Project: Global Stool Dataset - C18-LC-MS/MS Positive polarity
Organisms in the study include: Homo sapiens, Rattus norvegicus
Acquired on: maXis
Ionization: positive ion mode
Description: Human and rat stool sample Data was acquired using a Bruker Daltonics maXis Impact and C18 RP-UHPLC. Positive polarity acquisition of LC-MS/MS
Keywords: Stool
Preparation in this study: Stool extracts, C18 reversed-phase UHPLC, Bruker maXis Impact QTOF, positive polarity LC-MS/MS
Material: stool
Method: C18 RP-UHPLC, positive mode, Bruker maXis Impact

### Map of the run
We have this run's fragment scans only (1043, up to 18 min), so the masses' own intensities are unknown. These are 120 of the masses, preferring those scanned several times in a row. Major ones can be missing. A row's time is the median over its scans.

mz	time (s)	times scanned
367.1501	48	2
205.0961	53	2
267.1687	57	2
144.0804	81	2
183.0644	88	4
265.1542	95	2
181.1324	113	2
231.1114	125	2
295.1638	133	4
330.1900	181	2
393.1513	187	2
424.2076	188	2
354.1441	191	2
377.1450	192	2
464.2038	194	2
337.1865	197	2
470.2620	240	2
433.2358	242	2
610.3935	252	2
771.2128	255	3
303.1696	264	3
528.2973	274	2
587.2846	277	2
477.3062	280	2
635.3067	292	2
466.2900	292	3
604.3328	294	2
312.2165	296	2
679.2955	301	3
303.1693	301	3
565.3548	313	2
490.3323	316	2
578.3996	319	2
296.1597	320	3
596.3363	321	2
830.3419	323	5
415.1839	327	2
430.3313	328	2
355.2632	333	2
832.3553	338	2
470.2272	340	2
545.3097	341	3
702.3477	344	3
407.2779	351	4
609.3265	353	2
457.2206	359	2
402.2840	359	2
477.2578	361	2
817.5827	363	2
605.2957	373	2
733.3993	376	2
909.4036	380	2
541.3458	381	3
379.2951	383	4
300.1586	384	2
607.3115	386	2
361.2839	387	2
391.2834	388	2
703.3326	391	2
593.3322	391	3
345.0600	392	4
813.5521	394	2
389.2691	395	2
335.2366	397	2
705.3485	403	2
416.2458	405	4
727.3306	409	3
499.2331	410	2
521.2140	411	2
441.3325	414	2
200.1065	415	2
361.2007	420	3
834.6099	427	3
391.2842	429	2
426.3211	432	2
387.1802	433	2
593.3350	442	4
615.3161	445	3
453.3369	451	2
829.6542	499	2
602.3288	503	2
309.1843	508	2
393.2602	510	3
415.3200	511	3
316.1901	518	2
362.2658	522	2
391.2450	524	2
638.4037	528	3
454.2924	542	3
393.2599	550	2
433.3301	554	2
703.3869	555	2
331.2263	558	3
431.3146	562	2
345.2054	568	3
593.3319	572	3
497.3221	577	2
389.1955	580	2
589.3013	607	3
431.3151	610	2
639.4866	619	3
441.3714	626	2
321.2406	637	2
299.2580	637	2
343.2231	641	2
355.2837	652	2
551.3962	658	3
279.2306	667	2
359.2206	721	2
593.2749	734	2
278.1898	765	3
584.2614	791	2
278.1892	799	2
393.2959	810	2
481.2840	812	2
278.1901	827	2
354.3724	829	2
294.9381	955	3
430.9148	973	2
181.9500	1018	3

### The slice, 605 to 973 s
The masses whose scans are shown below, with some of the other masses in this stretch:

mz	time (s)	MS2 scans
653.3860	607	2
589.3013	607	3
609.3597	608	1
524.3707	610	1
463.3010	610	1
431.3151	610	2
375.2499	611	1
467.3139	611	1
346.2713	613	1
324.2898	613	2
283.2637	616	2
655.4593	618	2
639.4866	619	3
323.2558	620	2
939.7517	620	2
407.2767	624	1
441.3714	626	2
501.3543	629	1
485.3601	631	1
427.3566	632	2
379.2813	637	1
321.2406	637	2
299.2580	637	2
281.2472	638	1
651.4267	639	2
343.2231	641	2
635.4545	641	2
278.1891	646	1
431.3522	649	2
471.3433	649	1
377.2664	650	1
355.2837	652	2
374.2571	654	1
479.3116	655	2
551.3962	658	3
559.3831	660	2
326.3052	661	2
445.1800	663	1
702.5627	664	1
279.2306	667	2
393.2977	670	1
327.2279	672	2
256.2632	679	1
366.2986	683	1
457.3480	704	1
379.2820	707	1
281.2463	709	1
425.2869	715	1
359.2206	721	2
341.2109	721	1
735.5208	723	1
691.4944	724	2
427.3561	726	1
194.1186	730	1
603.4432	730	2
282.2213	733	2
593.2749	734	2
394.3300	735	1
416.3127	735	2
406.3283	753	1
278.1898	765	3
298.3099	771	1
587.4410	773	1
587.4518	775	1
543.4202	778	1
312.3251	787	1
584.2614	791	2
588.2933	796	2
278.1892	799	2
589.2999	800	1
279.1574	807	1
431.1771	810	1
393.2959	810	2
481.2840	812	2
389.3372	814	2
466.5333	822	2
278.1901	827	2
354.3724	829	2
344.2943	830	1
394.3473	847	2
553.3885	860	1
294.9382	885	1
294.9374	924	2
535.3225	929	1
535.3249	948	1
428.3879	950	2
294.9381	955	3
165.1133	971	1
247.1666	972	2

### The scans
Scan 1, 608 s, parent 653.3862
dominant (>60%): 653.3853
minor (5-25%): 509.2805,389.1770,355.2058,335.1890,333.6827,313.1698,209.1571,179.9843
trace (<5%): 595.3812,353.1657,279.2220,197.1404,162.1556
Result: Best ion formula, uncertain: C33H58NaO11+. This ion alone may not settle the call.

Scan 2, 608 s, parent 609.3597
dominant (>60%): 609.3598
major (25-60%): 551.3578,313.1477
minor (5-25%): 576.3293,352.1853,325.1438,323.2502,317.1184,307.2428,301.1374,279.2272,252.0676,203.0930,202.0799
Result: Likely formula C31H54O10 ([M+Na]+, ion C31H54NaO10+). This ion alone may not settle the call. Estimated probability 0.85.
Annotated peaks:
- 279.2272: C16H32NaO2+
- 307.2428: C23H31+
- 313.1477: C12H25O9+
- 317.1184: C12H22NaO8+
- 325.1438: C20H21O4+
- 551.3578: C31H51O8+
- 609.3598: C31H54NaO10+ (precursor)

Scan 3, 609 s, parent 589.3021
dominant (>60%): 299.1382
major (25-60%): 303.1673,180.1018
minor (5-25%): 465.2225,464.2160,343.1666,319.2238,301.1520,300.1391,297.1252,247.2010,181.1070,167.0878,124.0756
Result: Tentatively C=CC1=C(C)C(Cc2[nH]c(Cc3[nH]c(C=C4NC(=O)C(C)=C4CC)c(C)c3CCC(=O)O)c(CCC(=O)O)c2C)NC1=O or a related isomer (C33H40N4O6, [M+H]+). Estimated probability 0.50. Likely class: Tetrapyrroles and derivatives.
Annotated peaks:
- 124.0756: C7H10NO+
- 180.1018: C10H14NO2+
- 247.2010: C12H27N2O3+
- 297.1252: C22H17O+
- 299.1382: C17H19N2O3+
- 301.1520: C17H21N2O3+
- 303.1673: C17H23N2O3+
- 343.1666: C24H23O2+
- 464.2160: C26H30N3O5+ loss of C7H11NO
- 465.2225: C28H33O6+ loss of C5H8N4

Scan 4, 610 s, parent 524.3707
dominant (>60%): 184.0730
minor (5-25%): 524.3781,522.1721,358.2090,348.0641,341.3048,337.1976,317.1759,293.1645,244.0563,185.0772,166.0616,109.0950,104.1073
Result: Fragments are those of a lysophosphatidylcholine. Mass fits LPC 18:0, C26H54NO7P, as [M+H]+.
Annotated peaks:
- 104.1073: C5H14NO+
- 166.0616: C5H13NO3P+
- 184.0730: C5H15NO4P+
- 244.0563: C6H15NO7P+
- 341.3048: C21H41O3+ loss of C5H14NO4P

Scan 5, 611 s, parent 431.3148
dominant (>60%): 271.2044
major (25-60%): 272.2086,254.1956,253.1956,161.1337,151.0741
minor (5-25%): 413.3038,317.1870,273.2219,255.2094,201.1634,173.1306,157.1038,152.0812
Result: Ion formula C27H43O4+; adduct and structure open. Estimated probability 0.98.
Annotated peaks:
- 151.0741: C9H11O2+
- 173.1306: C13H17+
- 201.1634: C15H21+
- 253.1956: C19H25+ loss of C8H18O4
- 255.2094: C19H27+ loss of C8H16O4
- 271.2044: C19H27O+ loss of C8H16O3
- 273.2219: C19H29O+ loss of C8H14O3
- 413.3038: C27H41O3+ loss of H2O

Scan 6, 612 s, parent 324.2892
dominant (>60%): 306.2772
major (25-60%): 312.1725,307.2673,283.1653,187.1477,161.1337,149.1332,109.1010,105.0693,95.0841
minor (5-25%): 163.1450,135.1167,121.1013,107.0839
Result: Ion formula C20H38NO2+; adduct and structure open.

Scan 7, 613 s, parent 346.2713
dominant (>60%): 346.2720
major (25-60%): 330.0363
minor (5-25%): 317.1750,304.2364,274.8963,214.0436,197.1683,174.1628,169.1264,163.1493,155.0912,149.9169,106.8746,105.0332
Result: Best ion formula, uncertain: C22H36NO2+. A better scan would help confirm this. Some main peaks are unassigned, so the spectrum may be mixed.

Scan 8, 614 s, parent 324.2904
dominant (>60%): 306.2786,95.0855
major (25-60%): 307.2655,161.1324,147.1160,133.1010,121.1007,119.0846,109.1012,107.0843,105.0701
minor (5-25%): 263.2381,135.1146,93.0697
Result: Likely formula C20H37NO2 ([M+H]+, ion C20H38NO2+). Estimated probability 0.94.
Annotated peaks:
- 93.0697: C7H9+
- 95.0855: C7H11+
- 105.0701: C8H9+
- 107.0843: C8H11+
- 109.1012: C8H13+
- 119.0846: C9H11+
- 121.1007: C9H13+
- 133.1010: C10H13+
- 147.1160: C11H15+
- 161.1324: C12H17+
- 306.2786: C20H36NO+ loss of H2O

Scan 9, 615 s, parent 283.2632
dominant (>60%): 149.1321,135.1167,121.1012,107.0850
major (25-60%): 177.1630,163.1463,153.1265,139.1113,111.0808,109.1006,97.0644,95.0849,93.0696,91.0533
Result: Ion formula C18H35O2+; adduct and structure open. Estimated probability 1.00.
Annotated peaks:
- 91.0533: C7H7+
- 93.0696: C7H9+
- 95.0849: C7H11+ loss of C11H24O2
- 97.0644: C6H9O+ loss of C12H26O
- 107.0850: C8H11+
- 109.1006: C8H13+ loss of C10H22O2
- 111.0808: C7H11O+ loss of C11H24O
- 121.1012: C9H13+
- 135.1167: C10H15+
- 139.1113: C9H15O+ loss of C9H20O
- 149.1321: C11H17+
- 153.1265: C10H17O+ loss of C8H18O

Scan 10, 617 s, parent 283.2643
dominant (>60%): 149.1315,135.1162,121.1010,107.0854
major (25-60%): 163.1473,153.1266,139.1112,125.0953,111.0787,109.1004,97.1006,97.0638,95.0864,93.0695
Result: Best ion formula, uncertain: C18H35O2+. This ion alone may not settle the call. Estimated probability 0.78.
Annotated peaks:
- 93.0695: C7H9+
- 97.0638: C6H9O+ loss of C12H26O
- 97.1006: C7H13+ loss of C11H22O2
- 107.0854: C8H11+
- 109.1004: C8H13+ loss of C10H22O2
- 121.1010: C9H13+
- 125.0953: C8H13O+ loss of C10H22O
- 135.1162: C10H15+
- 139.1112: C9H15O+ loss of C9H20O
- 149.1315: C11H17+
- 153.1266: C10H17O+ loss of C8H18O

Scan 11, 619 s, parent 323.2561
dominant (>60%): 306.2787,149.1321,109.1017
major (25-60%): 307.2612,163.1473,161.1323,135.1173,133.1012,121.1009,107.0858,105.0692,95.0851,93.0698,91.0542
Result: Best ion formula, uncertain: C20H35O3+. Estimated probability 0.53.
Annotated peaks:
- 91.0542: C7H7+
- 93.0698: C7H9+
- 95.0851: C7H11+
- 105.0692: C8H9+
- 107.0858: C8H11+
- 109.1017: C8H13+
- 121.1009: C9H13+
- 133.1012: C10H13+ loss of C10H22O3
- 135.1173: C10H15+ loss of C10H20O3
- 149.1321: C11H17+ loss of C9H18O3
- 161.1323: C12H17+ loss of C8H18O3
- 163.1473: C12H19+ loss of C8H16O3
Candidates for C20H34O3 [M+H]+, with the chance of each:
- Imbricatolic Acid, C=C1CCC2C(C)(C(=O)O)CCCC2(C)C1CCC(C)CCO: 0.22
- not listed: 0.78

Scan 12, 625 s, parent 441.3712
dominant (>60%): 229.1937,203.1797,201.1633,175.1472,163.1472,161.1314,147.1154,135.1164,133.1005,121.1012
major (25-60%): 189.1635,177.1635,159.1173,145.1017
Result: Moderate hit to Soyaspongenol C, CC1(C)C=CC2(C)CCC3(C)C(=CCC4C5(C)CCC(O)C(C)(CO)C5CCC43C)C2C1; C30H48O2 as [M+H]+. The formula is firmer than the structure. Compound class: Lipids and lipid-like molecules / Prenol lipids.
Annotated peaks:
- 121.1012: C9H13+
- 133.1005: C10H13+
- 135.1164: C10H15+
- 145.1017: C11H13+
- 147.1154: C11H15+
- 159.1173: C12H15+
- 161.1314: C12H17+
- 163.1472: C12H19+
- 175.1472: C13H19+
- 177.1635: C13H21+
- 189.1635: C14H21+
- 201.1633: C15H21+
- 203.1797: C15H23+
- 229.1937: C17H25+

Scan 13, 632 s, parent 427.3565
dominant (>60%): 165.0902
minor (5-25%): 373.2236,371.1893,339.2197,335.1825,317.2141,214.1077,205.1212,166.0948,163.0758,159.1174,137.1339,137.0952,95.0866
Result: Ion formula C29H47O2+; adduct and structure open. Estimated probability 0.90.
Annotated peaks:
- 137.0952: C9H13O+
- 163.0758: C10H11O2+
- 165.0902: C10H13O2+
- 205.1212: C13H17O2+

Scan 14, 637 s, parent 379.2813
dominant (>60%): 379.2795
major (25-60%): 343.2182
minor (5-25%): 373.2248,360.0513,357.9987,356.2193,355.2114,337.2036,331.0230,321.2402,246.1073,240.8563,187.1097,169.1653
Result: Formula: undetermined. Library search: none.

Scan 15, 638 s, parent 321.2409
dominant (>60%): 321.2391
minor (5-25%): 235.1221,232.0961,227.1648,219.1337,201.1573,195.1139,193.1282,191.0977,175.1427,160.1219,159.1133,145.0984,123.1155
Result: Ion formula C20H33O3+; adduct and structure open. A better scan would help confirm this.

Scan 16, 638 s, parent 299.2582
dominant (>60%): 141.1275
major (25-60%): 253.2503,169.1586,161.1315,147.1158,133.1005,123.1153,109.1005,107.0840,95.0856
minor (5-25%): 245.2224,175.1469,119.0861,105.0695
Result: Best ion formula, uncertain: C18H35O3+. Estimated probability 0.90. Likely class: Fatty Acyls.
Annotated peaks:
- 95.0856: C7H11+
- 105.0695: C8H9+
- 107.0840: C8H11+
- 109.1005: C8H13+ loss of C10H22O3
- 119.0861: C9H11+
- 123.1153: C9H15+ loss of C9H20O3
- 133.1005: C10H13+
- 141.1275: C9H17O+ loss of C9H18O2
- 147.1158: C11H15+
- 161.1315: C12H17+
- 169.1586: C11H21O+ loss of C7H14O2
- 253.2503: C17H33O+ loss of CH2O2

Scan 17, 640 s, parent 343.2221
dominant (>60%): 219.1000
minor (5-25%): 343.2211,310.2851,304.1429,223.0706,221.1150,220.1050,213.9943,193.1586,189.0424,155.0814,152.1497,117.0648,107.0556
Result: Best ion formula, uncertain: C20H32NaO3+. This ion alone may not settle the call.

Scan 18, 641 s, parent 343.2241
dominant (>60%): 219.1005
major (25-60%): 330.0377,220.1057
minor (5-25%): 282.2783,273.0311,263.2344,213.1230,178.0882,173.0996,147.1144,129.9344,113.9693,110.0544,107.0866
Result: Ion formula C22H31O3+; adduct and structure open. A better scan would help confirm this. Some main peaks are unassigned, so the spectrum may be mixed.

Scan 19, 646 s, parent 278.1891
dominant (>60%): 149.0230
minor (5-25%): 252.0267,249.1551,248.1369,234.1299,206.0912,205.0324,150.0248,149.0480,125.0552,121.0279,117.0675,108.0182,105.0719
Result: Best ion formula, uncertain: C20H24N+. A better scan would help confirm this. Some main peaks are unassigned, so the spectrum may be mixed.

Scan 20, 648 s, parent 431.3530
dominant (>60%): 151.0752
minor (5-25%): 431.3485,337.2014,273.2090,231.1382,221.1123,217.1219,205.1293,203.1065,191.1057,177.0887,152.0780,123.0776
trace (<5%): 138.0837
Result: Best ion formula, uncertain: C28H47O3+. A better scan would help confirm this. Estimated probability 0.78.
Annotated peaks:
- 151.0752: C9H11O2+
- 191.1057: C12H15O2+
- 203.1065: C13H15O2+
- 217.1219: C14H17O2+
- 231.1382: C15H19O2+
- 431.3485: C28H47O3+ (precursor)

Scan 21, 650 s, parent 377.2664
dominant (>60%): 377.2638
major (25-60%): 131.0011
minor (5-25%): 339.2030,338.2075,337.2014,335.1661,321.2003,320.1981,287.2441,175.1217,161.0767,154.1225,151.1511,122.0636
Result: Ion formula C21H38NaO4+; adduct and structure open. This ion alone may not settle the call. Some main peaks are unassigned, so the spectrum may be mixed.

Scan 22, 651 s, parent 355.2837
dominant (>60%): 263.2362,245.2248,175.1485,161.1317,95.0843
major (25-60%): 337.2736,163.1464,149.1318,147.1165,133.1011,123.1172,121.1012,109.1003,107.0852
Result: Likely formula C21H38O4 ([M+H]+, ion C21H39O4+). Estimated probability 1.00.
Annotated peaks:
- 95.0843: C7H11+
- 107.0852: C8H11+
- 109.1003: C8H13+
- 121.1012: C9H13+
- 123.1172: C9H15+
- 133.1011: C10H13+
- 147.1165: C11H15+
- 149.1318: C11H17+
- 161.1317: C12H17+
- 163.1464: C12H19+ loss of C9H20O4
- 175.1485: C13H19+
- 245.2248: C18H29+
- 263.2362: C18H31O+ loss of C3H8O3
- 337.2736: C21H37O3+ loss of H2O

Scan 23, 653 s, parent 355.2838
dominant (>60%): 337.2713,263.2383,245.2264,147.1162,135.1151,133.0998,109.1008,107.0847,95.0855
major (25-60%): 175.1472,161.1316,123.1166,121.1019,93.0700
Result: Ion formula C21H39O4+; adduct and structure open. Estimated probability 1.00.
Annotated peaks:
- 93.0700: C7H9+
- 95.0855: C7H11+
- 107.0847: C8H11+
- 109.1008: C8H13+
- 123.1166: C9H15+
- 133.0998: C10H13+
- 135.1151: C10H15+
- 147.1162: C11H15+
- 161.1316: C12H17+
- 175.1472: C13H19+
- 245.2264: C18H29+
- 337.2713: C21H37O3+ loss of H2O

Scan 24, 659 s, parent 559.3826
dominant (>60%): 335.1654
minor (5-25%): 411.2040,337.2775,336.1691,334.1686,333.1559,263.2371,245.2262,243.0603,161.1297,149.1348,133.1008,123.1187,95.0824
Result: Fragments with one fitting formula: 133.1008 C10H13+. Formula: undetermined. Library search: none.

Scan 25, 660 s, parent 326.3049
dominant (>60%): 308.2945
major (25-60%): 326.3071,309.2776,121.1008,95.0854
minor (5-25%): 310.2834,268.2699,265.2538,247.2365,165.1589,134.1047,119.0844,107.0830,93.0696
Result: Ion formula C20H40NO2+; adduct and structure open.

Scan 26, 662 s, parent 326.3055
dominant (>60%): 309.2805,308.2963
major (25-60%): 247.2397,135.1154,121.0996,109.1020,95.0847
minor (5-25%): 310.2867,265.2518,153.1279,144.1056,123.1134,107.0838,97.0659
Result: Ion formula C20H40NO2+; adduct and structure open. A better scan would help confirm this.

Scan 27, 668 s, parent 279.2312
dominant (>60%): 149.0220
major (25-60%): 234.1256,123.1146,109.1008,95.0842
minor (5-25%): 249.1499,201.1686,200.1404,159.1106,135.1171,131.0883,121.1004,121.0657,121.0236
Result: Best ion formula, uncertain: C18H31O2+. Some main peaks are unassigned, so the spectrum may be mixed.

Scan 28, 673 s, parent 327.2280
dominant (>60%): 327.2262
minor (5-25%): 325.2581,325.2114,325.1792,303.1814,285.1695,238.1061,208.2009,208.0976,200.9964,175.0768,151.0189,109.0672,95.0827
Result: Best ion formula, uncertain: C20H32NaO2+. A better scan would help confirm this. Some main peaks are unassigned, so the spectrum may be mixed.

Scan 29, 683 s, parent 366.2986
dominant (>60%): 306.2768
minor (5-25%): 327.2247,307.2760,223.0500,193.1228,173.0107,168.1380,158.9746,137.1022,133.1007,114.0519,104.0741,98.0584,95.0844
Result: Best ion formula, uncertain: C22H40NO3+. Estimated probability 0.78.
Annotated peaks:
- 95.0844: C7H11+
- 133.1007: C10H13+
- 168.1380: C10H18NO+ loss of C12H22O2
- 193.1228: C12H17O2+ loss of C10H23NO
- 306.2768: C20H36NO+ loss of C2H4O2

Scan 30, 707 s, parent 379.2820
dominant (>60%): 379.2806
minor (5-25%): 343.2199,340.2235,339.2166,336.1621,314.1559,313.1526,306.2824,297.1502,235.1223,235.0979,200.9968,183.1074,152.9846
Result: Best ion formula, uncertain: C23H39O4+. A better scan would help confirm this. Some main peaks are unassigned, so the spectrum may be mixed.

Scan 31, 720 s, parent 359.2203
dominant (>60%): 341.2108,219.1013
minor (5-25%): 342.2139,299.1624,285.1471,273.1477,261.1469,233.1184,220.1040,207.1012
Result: Tentative: Cannabidiolic acid (C22H30O4, [M+H]+), C=C(C)C1CCC(C)=CC1c1c(O)cc(CCCCC)c(C(=O)O)c1O, or a close isomer.
Annotated peaks:
- 207.1012: C12H15O3+ loss of C10H16O
- 219.1013: C13H15O3+ loss of C9H16O
- 261.1469: C16H21O3+ loss of C6H10O
- 273.1477: C17H21O3+ loss of C5H10O
- 285.1471: C18H21O3+ loss of C4H10O
- 299.1624: C19H23O3+ loss of C3H8O
- 341.2108: C22H29O3+ loss of H2O

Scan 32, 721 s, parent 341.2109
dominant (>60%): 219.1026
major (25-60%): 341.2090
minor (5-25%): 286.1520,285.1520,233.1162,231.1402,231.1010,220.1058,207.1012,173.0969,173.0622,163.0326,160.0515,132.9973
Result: Appears at about the same time as scan 31, and the two masses fit one molecule, C22H30O4, as [M+H]+ there and [M+H-H2O]+ here. So this ion is probably C22H29O3+.

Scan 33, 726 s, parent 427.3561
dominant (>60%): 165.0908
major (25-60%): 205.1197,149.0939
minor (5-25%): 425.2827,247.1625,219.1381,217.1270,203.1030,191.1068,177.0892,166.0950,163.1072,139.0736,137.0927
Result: Ion formula C29H47O2+; adduct and structure open. Estimated probability 0.96. Likely class: Prenol lipids.
Annotated peaks:
- 139.0736: C8H11O2+
- 165.0908: C10H13O2+
- 177.0892: C11H13O2+
- 191.1068: C12H15O2+
- 219.1381: C14H19O2+
Candidates for C29H46O2 [M+H]+, with the chance of each:
- CC(C)=CCCC(C)=CCCC(C)CCCC1(C)CCc2c(C)c(O)c(C)c(C)c2O1: 0.14
- Cc1c(C)c2c(c(C)c1O)CCC(C)(CCCC(C)CC=CC(C)C=CCC(C)C)O2: 0.03
- CC(C)=CCCC(C)CCCC(C)=CCCC1(C)CCc2c(C)c(O)c(C)c(C)c2O1 (in silico): 0.03
- not listed: 0.80

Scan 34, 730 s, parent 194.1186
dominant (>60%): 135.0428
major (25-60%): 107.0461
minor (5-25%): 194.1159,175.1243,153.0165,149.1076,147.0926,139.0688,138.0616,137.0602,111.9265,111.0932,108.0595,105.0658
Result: Best ion formula, uncertain: C11H16NO2+. A better scan would help confirm this. Some main peaks are unassigned, so the spectrum may be mixed.

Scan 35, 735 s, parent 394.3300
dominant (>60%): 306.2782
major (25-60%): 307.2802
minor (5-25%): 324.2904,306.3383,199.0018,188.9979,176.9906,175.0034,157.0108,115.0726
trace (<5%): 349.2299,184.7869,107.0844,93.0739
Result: Best ion formula, uncertain: C24H44NO3+. Estimated probability 0.66.
Annotated peaks:
- 107.0844: C8H11+
- 306.2782: C20H36NO+ loss of C4H8O2
- 324.2904: C20H38NO2+ loss of C4H6O

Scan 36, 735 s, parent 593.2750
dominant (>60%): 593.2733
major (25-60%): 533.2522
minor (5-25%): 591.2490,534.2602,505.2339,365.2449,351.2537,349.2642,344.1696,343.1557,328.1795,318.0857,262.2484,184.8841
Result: Best ion formula, uncertain: C32H42NaO9+. A better scan would help confirm this.

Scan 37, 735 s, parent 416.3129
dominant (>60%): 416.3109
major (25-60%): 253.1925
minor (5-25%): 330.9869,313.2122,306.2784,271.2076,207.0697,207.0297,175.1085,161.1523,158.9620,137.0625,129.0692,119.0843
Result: Fragments with one fitting formula: 161.1523 C9H21O2+, 129.0692 C10H9+. Formula: undetermined. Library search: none.

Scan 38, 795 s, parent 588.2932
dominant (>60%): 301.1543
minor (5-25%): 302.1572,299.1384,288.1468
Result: Candidate ion formulas, none certain: C28H47NO10P+, score 0.10. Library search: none.

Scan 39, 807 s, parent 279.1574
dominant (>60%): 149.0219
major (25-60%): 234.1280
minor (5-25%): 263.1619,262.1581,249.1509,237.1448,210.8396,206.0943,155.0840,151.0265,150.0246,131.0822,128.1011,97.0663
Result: Ion formula C16H23O4+; adduct and structure open. A better scan would help confirm this.

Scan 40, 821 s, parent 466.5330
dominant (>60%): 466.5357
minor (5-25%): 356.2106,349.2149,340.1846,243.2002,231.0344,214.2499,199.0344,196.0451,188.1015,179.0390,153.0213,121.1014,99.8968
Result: Best ion formula, uncertain: C32H68N+.

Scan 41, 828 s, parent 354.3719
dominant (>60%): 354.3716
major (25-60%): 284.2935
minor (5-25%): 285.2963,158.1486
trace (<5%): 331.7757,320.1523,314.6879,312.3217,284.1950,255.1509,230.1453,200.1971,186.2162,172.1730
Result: Likely formula C23H47NO ([M+H]+, ion C23H48NO+). Estimated probability 0.93.
Annotated peaks:
- 284.2935: C18H38NO+ loss of C5H10
- 354.3716: C23H48NO+ (precursor)

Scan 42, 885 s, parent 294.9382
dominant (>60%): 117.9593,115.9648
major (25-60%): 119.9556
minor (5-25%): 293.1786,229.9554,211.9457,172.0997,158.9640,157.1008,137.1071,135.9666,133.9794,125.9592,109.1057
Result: Formula: undetermined. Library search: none.

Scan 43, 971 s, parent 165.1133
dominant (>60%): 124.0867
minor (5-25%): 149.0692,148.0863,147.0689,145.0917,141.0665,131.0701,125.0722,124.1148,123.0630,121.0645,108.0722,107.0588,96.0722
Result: Best ion formula, uncertain: C8H13N4+. Estimated probability 0.90.
Annotated peaks:
- 107.0588: C6H7N2+ loss of C2H6N2
- 124.0867: C6H10N3+ loss of C2H3N
- 148.0863: C8H10N3+ loss of NH3

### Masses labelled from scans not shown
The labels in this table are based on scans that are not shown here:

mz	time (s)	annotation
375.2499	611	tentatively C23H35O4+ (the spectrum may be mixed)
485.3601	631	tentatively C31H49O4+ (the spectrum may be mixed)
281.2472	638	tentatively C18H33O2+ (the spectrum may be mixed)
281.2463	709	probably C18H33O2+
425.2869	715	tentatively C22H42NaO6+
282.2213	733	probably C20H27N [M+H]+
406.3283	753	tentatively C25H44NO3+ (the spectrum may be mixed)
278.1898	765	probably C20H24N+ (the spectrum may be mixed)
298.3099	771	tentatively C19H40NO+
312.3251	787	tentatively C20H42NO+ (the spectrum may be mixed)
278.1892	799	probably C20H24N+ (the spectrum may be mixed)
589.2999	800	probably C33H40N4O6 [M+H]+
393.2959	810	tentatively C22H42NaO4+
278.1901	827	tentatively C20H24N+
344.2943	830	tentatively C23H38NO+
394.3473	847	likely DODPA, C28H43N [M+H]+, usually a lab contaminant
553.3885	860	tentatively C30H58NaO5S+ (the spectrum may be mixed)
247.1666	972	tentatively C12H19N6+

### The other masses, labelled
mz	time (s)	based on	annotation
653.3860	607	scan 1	tentatively C33H58NaO11+
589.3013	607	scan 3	tentatively C=CC1=C(C)C(Cc2[nH]c(Cc3[nH]c(C=C4NC(=O)C(C)=C4CC)c(C)c3CCC(=O)O)c(CCC(=O)O)c2C)NC1=O or an isomer, C33H40N4O6 [M+H]+
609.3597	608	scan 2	probably C31H54O10 [M+Na]+
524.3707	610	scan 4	LPC 18:0, C26H54NO7P [M+H]+
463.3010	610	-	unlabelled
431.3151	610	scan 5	C27H43O4+
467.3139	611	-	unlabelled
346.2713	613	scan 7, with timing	tentatively C22H36NO2+ (the spectrum may be mixed), though it may just be [M+Na]+ of the molecule that gives 324.2898 (C20H37NO2)
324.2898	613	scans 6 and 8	probably C20H37NO2 [M+H]+
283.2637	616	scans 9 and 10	C18H35O2+
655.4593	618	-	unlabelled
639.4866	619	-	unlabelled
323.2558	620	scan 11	tentatively C20H35O3+
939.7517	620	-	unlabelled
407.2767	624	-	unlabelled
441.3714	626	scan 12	tentatively Soyaspongenol C or an isomer, C30H48O2 [M+H]+
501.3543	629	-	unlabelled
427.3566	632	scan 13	C29H47O2+
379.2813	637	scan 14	unlabelled
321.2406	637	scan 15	probably C20H33O3+
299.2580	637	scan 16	tentatively C18H35O3+
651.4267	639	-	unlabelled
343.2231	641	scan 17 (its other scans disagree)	tentatively C20H32NaO3+
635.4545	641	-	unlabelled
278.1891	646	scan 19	tentatively C20H24N+ (the spectrum may be mixed)
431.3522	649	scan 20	tentatively C28H47O3+
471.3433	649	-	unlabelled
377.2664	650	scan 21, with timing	probably [M+Na]+ of the molecule that gives 355.2837 (C21H38O4)
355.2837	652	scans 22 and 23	probably C21H38O4 [M+H]+
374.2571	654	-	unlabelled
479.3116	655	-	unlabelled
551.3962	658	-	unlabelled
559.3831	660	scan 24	unlabelled
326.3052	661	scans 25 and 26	probably C20H40NO2+
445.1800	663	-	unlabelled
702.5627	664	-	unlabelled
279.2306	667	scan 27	tentatively C18H31O2+ (the spectrum may be mixed)
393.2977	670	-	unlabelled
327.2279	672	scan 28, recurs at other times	tentatively C20H32NaO2+ (the spectrum may be mixed) (perhaps background, or a peak's tail)
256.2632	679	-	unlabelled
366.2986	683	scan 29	tentatively C22H40NO3+
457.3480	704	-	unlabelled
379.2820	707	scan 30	tentatively C23H39O4+ (the spectrum may be mixed)
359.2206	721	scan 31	tentatively Cannabidiolic acid or an isomer, C22H30O4 [M+H]+
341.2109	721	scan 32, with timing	probably [M+H-H2O]+ of the molecule that gives 359.2206 (tentatively Cannabidiolic acid or an isomer)
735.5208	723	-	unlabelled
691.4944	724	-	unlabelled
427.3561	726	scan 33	C29H47O2+
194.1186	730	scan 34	tentatively C11H16NO2+ (the spectrum may be mixed)
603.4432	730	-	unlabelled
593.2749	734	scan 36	tentatively C32H42NaO9+
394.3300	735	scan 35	tentatively C24H44NO3+
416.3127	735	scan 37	unlabelled
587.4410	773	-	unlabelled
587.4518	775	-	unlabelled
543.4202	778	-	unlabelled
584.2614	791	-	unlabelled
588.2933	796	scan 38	unlabelled
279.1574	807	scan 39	probably C16H23O4+
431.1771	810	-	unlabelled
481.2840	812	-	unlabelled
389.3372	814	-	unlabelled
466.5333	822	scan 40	tentatively C32H68N+
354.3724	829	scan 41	probably C23H47NO [M+H]+
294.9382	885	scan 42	unlabelled
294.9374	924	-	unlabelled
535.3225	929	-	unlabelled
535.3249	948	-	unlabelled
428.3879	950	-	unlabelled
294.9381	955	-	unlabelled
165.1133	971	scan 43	tentatively C8H13N4+

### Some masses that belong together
- At 652 s, 2 masses probably come from one molecule, C21H38O4: 355.2837 [M+H]+ and 377.2664 [M+Na]+.
- At 721 s, 2 masses probably come from one molecule, tentatively Cannabidiolic acid or an isomer (C22H30O4): 359.2206 [M+H]+ and 341.2109 [M+H-H2O]+.